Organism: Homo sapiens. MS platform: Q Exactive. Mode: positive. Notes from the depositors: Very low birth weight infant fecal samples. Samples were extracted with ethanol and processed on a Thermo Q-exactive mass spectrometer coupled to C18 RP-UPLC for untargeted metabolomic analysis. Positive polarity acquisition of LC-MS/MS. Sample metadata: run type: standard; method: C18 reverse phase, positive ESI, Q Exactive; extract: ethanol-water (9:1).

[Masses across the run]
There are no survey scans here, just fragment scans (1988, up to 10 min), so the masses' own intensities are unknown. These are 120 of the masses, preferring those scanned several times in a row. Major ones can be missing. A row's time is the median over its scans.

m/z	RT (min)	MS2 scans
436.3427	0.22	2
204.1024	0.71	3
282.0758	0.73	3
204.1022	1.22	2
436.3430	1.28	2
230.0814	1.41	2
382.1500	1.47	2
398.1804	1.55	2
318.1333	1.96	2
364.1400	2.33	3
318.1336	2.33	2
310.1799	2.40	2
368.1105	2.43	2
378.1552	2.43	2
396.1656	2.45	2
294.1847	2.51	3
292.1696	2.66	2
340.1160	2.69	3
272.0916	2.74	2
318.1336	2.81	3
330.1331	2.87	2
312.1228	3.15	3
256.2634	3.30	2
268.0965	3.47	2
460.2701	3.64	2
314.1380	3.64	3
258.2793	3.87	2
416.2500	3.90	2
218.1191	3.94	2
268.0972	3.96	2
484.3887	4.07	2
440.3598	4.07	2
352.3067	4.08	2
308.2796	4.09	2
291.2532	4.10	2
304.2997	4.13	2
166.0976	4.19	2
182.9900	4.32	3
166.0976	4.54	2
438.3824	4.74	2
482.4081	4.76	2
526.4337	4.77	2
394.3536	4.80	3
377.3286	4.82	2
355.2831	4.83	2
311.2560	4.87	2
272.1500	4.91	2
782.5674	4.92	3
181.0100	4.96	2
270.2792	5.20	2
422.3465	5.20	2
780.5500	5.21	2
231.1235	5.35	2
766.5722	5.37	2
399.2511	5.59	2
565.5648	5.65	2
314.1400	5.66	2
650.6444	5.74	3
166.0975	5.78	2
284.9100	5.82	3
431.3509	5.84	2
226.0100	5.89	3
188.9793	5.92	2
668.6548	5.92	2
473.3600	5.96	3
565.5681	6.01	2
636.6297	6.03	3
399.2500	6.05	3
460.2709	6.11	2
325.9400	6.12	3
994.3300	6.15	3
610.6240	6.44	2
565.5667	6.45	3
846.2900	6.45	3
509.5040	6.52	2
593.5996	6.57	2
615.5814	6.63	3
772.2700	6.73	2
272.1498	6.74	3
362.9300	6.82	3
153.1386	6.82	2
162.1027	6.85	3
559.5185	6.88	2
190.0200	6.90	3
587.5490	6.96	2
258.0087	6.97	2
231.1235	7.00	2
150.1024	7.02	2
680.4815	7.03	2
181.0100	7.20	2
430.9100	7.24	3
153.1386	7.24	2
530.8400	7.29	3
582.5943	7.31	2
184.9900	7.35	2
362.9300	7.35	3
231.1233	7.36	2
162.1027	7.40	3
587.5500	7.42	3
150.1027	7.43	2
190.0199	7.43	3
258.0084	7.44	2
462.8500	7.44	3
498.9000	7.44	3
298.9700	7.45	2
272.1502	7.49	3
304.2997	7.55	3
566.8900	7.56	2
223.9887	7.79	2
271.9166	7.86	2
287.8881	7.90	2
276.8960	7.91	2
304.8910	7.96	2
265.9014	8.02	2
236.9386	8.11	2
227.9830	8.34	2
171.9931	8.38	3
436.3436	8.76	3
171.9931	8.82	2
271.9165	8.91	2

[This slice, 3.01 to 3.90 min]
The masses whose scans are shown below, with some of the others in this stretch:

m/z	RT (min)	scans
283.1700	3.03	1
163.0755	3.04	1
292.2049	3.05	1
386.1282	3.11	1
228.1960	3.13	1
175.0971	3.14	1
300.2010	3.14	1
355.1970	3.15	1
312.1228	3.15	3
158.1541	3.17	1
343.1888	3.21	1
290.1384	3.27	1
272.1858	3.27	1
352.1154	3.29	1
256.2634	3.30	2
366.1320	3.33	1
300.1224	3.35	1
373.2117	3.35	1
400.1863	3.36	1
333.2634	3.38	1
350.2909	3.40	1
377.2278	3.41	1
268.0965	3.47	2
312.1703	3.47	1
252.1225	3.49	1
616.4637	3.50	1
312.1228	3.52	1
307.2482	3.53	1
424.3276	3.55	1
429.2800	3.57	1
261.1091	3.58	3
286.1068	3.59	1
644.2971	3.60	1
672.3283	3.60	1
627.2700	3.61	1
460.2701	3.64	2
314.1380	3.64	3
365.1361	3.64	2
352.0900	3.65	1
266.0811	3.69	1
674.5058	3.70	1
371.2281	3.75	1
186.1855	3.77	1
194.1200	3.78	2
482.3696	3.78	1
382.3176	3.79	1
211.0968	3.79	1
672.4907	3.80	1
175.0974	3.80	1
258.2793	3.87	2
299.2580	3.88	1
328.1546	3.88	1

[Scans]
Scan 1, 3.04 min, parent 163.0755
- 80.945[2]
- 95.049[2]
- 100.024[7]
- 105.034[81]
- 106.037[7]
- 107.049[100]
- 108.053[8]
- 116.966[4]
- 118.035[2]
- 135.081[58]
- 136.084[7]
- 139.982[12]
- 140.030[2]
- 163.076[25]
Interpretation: Composition C10H11O2+; not identified further. May be an in-source fragment.
Peak assignments:
  163.076 C10H11O2+ precursor
  135.081 C9H11O+ loss of CO
  107.049 C7H7O+ loss of C3H4O
  105.034 C7H5O+ loss of C3H6O

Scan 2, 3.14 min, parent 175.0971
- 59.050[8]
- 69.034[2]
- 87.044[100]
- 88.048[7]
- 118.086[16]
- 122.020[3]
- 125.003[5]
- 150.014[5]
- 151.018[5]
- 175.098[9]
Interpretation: Ion formula probably C8H15O4+. The call may need more than this one scan.
Peak assignments:
  175.098 C8H15O4+ precursor
  87.044 C4H7O2+ loss of C4H8O2
  59.050 C3H7O+

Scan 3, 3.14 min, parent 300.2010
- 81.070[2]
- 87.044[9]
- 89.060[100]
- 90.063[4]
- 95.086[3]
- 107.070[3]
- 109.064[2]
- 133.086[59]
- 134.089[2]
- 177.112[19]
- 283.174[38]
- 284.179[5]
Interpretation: Best structure, with high confidence: Hexaethylene glycol, OCCOCCOCCOCCOCCOCCO (C12H26O7, [M+NH4]+). Likely class: Organooxygen compounds.
Candidates for C12H26O7 [M+NH4]+, with the chance of each:
  Hexaethylene glycol, OCCOCCOCCOCCOCCOCCO (93%)
  not listed (7%)
Peak assignments:
  283.174 C12H27O7+ loss of NH3
  133.086 C6H13O3+ (piece *CCOCCOCCO)
  89.060 C4H9O2+ (piece *CCOCCO)
  87.044 C4H7O2+

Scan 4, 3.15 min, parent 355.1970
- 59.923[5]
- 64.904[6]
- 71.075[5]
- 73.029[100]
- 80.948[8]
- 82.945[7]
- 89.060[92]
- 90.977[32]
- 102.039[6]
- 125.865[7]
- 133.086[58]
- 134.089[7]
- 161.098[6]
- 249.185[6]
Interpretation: By mass alone: 89.060 C4H9O2+, 73.029 C3H5O2+. Possible markers: 89.060 (polyethylene glycol unit). Tentative formulas, best first: C15H31O9+ 0.35. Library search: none.

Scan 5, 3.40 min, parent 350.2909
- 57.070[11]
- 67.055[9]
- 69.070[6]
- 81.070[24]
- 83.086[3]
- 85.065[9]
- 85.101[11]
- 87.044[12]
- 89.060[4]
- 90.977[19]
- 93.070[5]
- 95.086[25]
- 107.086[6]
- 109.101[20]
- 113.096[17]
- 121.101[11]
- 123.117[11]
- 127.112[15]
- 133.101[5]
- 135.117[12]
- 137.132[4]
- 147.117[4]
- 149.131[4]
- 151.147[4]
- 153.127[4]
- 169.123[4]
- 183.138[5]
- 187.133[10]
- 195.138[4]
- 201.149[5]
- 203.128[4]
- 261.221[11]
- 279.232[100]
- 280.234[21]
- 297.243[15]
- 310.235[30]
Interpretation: Likely formula C18H36O5 ([M+NH4]+, ion C18H40NO5+).
Peak assignments:
  297.243 C18H33O3+ loss of 2 H2O + NH3
  279.232 C18H31O2+
  261.221 C18H29O+
  187.133 C10H19O3+
  183.138 C11H19O2+
  169.123 C10H17O2+
  147.117 C11H15+
  135.117 C10H15+
  133.101 C10H13+
  127.112 C8H15O+
  123.117 C9H15+
  121.101 C9H13+
  113.096 C7H13O+
  109.101 C8H13+
  107.086 C8H11+
  95.086 C7H11+
  93.070 C7H9+
  87.044 C4H7O2+
  85.101 C6H13+
  85.065 C5H9O+
  81.070 C6H9+
  69.070 C5H9+
  67.055 C5H7+
  57.070 C4H9+

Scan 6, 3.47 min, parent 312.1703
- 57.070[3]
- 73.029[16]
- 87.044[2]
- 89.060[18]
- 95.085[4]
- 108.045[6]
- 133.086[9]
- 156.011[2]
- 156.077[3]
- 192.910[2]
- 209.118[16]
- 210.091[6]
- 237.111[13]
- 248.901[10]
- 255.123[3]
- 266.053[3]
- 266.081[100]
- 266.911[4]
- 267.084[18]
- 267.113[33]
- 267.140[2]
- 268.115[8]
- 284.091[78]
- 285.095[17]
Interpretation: Mass differences fit C2H7N to 267.113. By mass alone: 89.060 C4H9O2+, 73.029 C3H5O2+. Possible markers: 89.060 (polyethylene glycol unit). Formula: undetermined. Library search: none.

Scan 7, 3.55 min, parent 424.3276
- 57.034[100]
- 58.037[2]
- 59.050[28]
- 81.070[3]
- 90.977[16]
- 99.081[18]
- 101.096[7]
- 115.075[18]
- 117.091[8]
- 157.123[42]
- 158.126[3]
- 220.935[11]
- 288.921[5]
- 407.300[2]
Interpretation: [M+NH4]+ of C21H42O7; best candidate, uncertain: C=CCOCC(C)OCC(C)OCC(C)OCC(C)OCC(C)OCC(C)O. Likely class: Organooxygen compounds.
Candidates for C21H42O7 [M+NH4]+, with the chance of each:
  C=CCOCC(C)OCC(C)OCC(C)OCC(C)OCC(C)OCC(C)O (60%)
  C=CCOC(C)COC(C)COC(C)COC(C)COC(C)COC(C)CO (in silico) (3%)
  not listed (37%)
Peak assignments:
  157.123 C9H17O2+
  117.091 C6H13O2+
  115.075 C6H11O2+
  101.096 C6H13O+
  99.081 C6H11O+
  59.050 C3H7O+
  57.034 C3H5O+

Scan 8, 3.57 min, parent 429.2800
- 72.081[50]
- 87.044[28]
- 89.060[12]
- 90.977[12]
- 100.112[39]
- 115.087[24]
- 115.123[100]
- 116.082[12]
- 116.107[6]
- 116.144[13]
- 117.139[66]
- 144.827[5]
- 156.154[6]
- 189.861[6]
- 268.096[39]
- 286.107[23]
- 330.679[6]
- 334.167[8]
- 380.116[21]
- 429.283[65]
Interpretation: Elutes with scan 7, and together they fit one molecule, C21H42O7, as [M+NH4]+ there and [M+Na]+ here. Without that clue: By mass alone: 117.139 C6H17N2+, 116.144 C7H18N+, 115.123 C6H15N2+, 115.087 C5H11N2O+, 100.112 C6H14N+, 89.060 C4H9O2+, 87.044 C4H7O2+, 72.081 C4H10N+. Formula: undetermined. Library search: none.

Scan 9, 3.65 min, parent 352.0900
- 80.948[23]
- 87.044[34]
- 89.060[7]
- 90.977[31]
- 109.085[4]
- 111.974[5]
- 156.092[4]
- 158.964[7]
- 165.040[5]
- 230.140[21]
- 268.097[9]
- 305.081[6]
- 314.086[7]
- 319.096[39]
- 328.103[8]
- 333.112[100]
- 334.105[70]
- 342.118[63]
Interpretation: By mass alone: 89.060 C4H9O2+, 87.044 C4H7O2+. Formula: undetermined. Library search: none.

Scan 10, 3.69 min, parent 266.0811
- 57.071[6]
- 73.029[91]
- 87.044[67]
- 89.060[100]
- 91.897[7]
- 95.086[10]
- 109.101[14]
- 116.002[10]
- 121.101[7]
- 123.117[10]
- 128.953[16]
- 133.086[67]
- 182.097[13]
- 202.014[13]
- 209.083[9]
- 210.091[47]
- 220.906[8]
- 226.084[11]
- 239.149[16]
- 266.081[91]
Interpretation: Ion formula probably C16H12NO3+. This scan alone may not settle the call.

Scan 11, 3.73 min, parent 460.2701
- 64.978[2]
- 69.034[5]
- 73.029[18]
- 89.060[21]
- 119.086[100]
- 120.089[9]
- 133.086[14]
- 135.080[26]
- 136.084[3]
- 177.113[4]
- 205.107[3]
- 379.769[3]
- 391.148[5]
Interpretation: Likely formula C26H34O6 ([M+NH4]+, ion C26H38NO6+). This scan alone may not settle the call.
Peak assignments:
  135.080 C9H11O+
  119.086 C9H11+
  73.029 C3H5O2+
  69.034 C4H5O+

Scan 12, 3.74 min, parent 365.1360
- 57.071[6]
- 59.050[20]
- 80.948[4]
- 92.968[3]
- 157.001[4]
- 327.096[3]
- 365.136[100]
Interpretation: Ion formula probably C20H22NaO5+.
Peak assignments:
  365.136 C20H22NaO5+ precursor
  59.050 C3H7O+
  57.071 C4H9+

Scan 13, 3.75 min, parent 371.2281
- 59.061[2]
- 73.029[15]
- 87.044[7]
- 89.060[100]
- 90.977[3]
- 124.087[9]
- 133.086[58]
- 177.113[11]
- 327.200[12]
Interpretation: [M+H]+ of C16H34O9; best candidate, uncertain: Octaethylene glycol, OCCOCCOCCOCCOCCOCCOCCOCCO.
Candidates for C16H34O9 [M+H]+, with the chance of each:
  Octaethylene glycol, OCCOCCOCCOCCOCCOCCOCCOCCO (65%)
  not listed (35%)
Peak assignments:
  327.200 C14H31O8+ loss of C2H4O
  177.113 C8H17O4+
  133.086 C6H13O3+
  89.060 C4H9O2+
  87.044 C4H7O2+
  73.029 C3H5O2+

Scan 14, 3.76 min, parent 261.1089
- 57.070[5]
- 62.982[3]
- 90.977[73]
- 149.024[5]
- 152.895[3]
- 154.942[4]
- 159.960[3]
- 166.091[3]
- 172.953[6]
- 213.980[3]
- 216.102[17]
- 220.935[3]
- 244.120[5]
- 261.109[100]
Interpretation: Composition C13H18NaO4+; not identified further. This ion alone may not settle the call.

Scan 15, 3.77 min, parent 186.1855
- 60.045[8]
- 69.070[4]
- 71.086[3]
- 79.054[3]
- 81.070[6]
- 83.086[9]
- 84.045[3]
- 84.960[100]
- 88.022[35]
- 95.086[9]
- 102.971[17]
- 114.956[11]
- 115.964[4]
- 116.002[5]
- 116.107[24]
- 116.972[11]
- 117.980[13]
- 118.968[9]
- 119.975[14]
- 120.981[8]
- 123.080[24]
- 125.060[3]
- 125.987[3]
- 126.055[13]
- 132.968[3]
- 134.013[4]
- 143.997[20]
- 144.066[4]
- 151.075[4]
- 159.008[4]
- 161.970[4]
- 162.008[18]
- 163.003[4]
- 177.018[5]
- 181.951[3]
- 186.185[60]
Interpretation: Likely formula C11H23NO ([M+H]+, ion C11H24NO+). Some main peaks are unassigned, so the spectrum may be mixed.

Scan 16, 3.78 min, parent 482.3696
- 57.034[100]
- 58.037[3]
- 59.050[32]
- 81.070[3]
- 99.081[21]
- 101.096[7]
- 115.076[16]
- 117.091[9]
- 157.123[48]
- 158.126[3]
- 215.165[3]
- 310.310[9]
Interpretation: Likely formula C24H48O8 ([M+NH4]+, ion C24H52NO8+). Likely class: Organooxygen compounds.
Candidates for C24H48O8 [M+NH4]+, with the chance of each:
  C=CCOCC(C)OCC(C)OCC(C)OCC(C)OCC(C)OCC(C)OCC(C)O (in silico) (22%)
  not listed (78%)
Peak assignments:
  157.123 C9H17O2+
  117.091 C6H13O2+
  115.076 C6H11O2+
  101.096 C6H13O+
  99.081 C6H11O+
  59.050 C3H7O+
  57.034 C3H5O+

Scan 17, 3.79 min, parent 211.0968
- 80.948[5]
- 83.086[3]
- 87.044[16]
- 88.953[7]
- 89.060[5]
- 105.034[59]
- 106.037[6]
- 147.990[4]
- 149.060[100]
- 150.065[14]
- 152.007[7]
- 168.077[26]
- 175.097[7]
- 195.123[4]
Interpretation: [M+H]+ of C11H14O4; best candidate, uncertain: 2-(2-Hydroxyethoxy)ethyl benzoate, O=C(OCCOCCO)c1ccccc1.
Candidates for C11H14O4 [M+H]+, with the chance of each:
  2-(2-Hydroxyethoxy)ethyl benzoate, O=C(OCCOCCO)c1ccccc1 (57%)
  not listed (43%)
Peak assignments:
  149.060 C9H9O2+ loss of C2H6O2
  105.034 C7H5O+
  89.060 C4H9O2+
  87.044 C4H7O2+

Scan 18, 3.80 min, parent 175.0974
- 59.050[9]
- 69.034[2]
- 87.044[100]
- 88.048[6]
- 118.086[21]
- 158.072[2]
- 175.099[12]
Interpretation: Ion formula probably C8H15O4+. May be an in-source fragment.
Peak assignments:
  175.099 C8H15O4+ precursor
  87.044 C4H7O2+ loss of C4H8O2
  59.050 C3H7O+

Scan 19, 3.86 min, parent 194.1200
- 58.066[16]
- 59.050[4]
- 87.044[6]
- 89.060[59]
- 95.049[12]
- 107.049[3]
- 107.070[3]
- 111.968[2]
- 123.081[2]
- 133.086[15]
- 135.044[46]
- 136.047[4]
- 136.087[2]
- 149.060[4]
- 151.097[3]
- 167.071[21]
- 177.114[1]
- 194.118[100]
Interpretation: Likely formula C11H15NO2 ([M+H]+, ion C11H16NO2+).
Peak assignments:
  194.118 C11H16NO2+ precursor
  149.060 C9H9O2+ loss of C2H7N
  135.044 C8H7O2+ loss of C3H9N
  107.049 C7H7O+ loss of C4H9NO
  95.049 C6H7O+ loss of C5H9NO
  87.044 C4H7O2+
  59.050 C3H7O+
  58.066 C3H8N+

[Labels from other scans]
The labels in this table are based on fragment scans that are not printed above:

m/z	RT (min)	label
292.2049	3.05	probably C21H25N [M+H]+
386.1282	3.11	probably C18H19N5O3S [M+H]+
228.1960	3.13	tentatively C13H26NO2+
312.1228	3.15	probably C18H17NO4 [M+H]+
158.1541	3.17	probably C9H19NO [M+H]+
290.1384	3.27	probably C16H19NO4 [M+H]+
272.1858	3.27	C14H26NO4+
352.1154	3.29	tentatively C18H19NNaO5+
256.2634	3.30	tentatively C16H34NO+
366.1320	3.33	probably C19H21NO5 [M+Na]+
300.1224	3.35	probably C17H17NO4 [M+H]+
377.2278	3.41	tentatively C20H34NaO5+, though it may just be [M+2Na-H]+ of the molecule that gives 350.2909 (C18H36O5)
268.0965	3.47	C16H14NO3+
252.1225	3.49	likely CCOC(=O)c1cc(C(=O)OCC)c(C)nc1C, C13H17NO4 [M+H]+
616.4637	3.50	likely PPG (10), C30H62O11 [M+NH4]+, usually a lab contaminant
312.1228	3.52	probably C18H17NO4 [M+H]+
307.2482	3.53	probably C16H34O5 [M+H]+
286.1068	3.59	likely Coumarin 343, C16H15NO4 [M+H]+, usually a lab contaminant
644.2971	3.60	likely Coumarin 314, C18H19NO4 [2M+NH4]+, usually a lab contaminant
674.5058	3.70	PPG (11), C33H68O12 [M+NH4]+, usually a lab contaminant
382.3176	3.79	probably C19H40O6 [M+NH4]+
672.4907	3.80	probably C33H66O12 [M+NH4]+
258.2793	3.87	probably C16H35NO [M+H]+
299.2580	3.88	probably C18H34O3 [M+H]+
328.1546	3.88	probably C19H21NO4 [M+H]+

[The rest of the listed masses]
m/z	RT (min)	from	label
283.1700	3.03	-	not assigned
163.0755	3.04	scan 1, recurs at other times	C10H11O2+ (perhaps background, or a peak's tail)
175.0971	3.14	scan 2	tentatively C8H15O4+
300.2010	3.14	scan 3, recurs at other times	Hexaethylene glycol, C12H26O7 [M+NH4]+, usually a lab contaminant (perhaps background, or a peak's tail)
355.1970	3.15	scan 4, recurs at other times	not assigned (perhaps background, or a peak's tail)
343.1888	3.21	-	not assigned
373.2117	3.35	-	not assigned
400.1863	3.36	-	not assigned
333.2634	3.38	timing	probably [M+H]+ of the molecule that gives 350.2909 (C18H36O5)
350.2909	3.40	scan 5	probably C18H36O5 [M+NH4]+
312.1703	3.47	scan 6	not assigned
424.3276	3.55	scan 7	tentatively C=CCOCC(C)OCC(C)OCC(C)OCC(C)OCC(C)OCC(C)O, C21H42O7 [M+NH4]+, usually a lab contaminant
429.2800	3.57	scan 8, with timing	probably [M+Na]+ of the molecule that gives 424.3276 (tentatively C=CCOCC(C)OCC(C)OCC(C)OCC(C)OCC(C)OCC(C)O), usually a lab contaminant
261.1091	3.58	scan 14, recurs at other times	probably C13H18NaO4+ (perhaps background, or a peak's tail)
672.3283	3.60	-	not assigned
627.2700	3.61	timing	probably [2M+H]+ of the molecule that gives 644.2971 (likely Coumarin 314), usually a lab contaminant
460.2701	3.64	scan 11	probably C26H34O6 [M+NH4]+
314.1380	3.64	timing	probably [M+H]+ of the molecule that gives 644.2971 (likely Coumarin 314), usually a lab contaminant
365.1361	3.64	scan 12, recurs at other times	tentatively C20H22NaO5+ (perhaps background, or a peak's tail)
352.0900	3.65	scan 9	not assigned
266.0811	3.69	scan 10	tentatively C16H12NO3+
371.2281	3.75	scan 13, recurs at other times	tentatively Octaethylene glycol, C16H34O9 [M+H]+, usually a lab contaminant (perhaps background, or a peak's tail)
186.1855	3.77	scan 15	probably C11H23NO [M+H]+ (the spectrum may be mixed)
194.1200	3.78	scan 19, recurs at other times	probably C11H15NO2 [M+H]+ (perhaps background, or a peak's tail)
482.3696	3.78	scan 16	probably C24H48O8 [M+NH4]+
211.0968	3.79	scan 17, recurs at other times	tentatively 2-(2-Hydroxyethoxy)ethyl benzoate, C11H14O4 [M+H]+, usually a lab contaminant (perhaps background, or a peak's tail)
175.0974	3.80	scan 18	tentatively C8H15O4+

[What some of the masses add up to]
- At 3.40 min, 2 masses probably come from one molecule, C18H36O5: 350.2909 [M+NH4]+ and 333.2634 [M+H]+.
- At 3.55 min, 2 masses probably come from one molecule, tentatively C=CCOCC(C)OCC(C)OCC(C)OCC(C)OCC(C)OCC(C)O (C21H42O7), usually a lab contaminant: 424.3276 [M+NH4]+ and 429.2800 [M+Na]+.
- At 3.60 min, 3 masses probably come from one molecule, likely Coumarin 314 (C18H19NO4), usually a lab contaminant: 644.2971 [2M+NH4]+, 314.1380 [M+H]+ and 627.2700 [2M+H]+.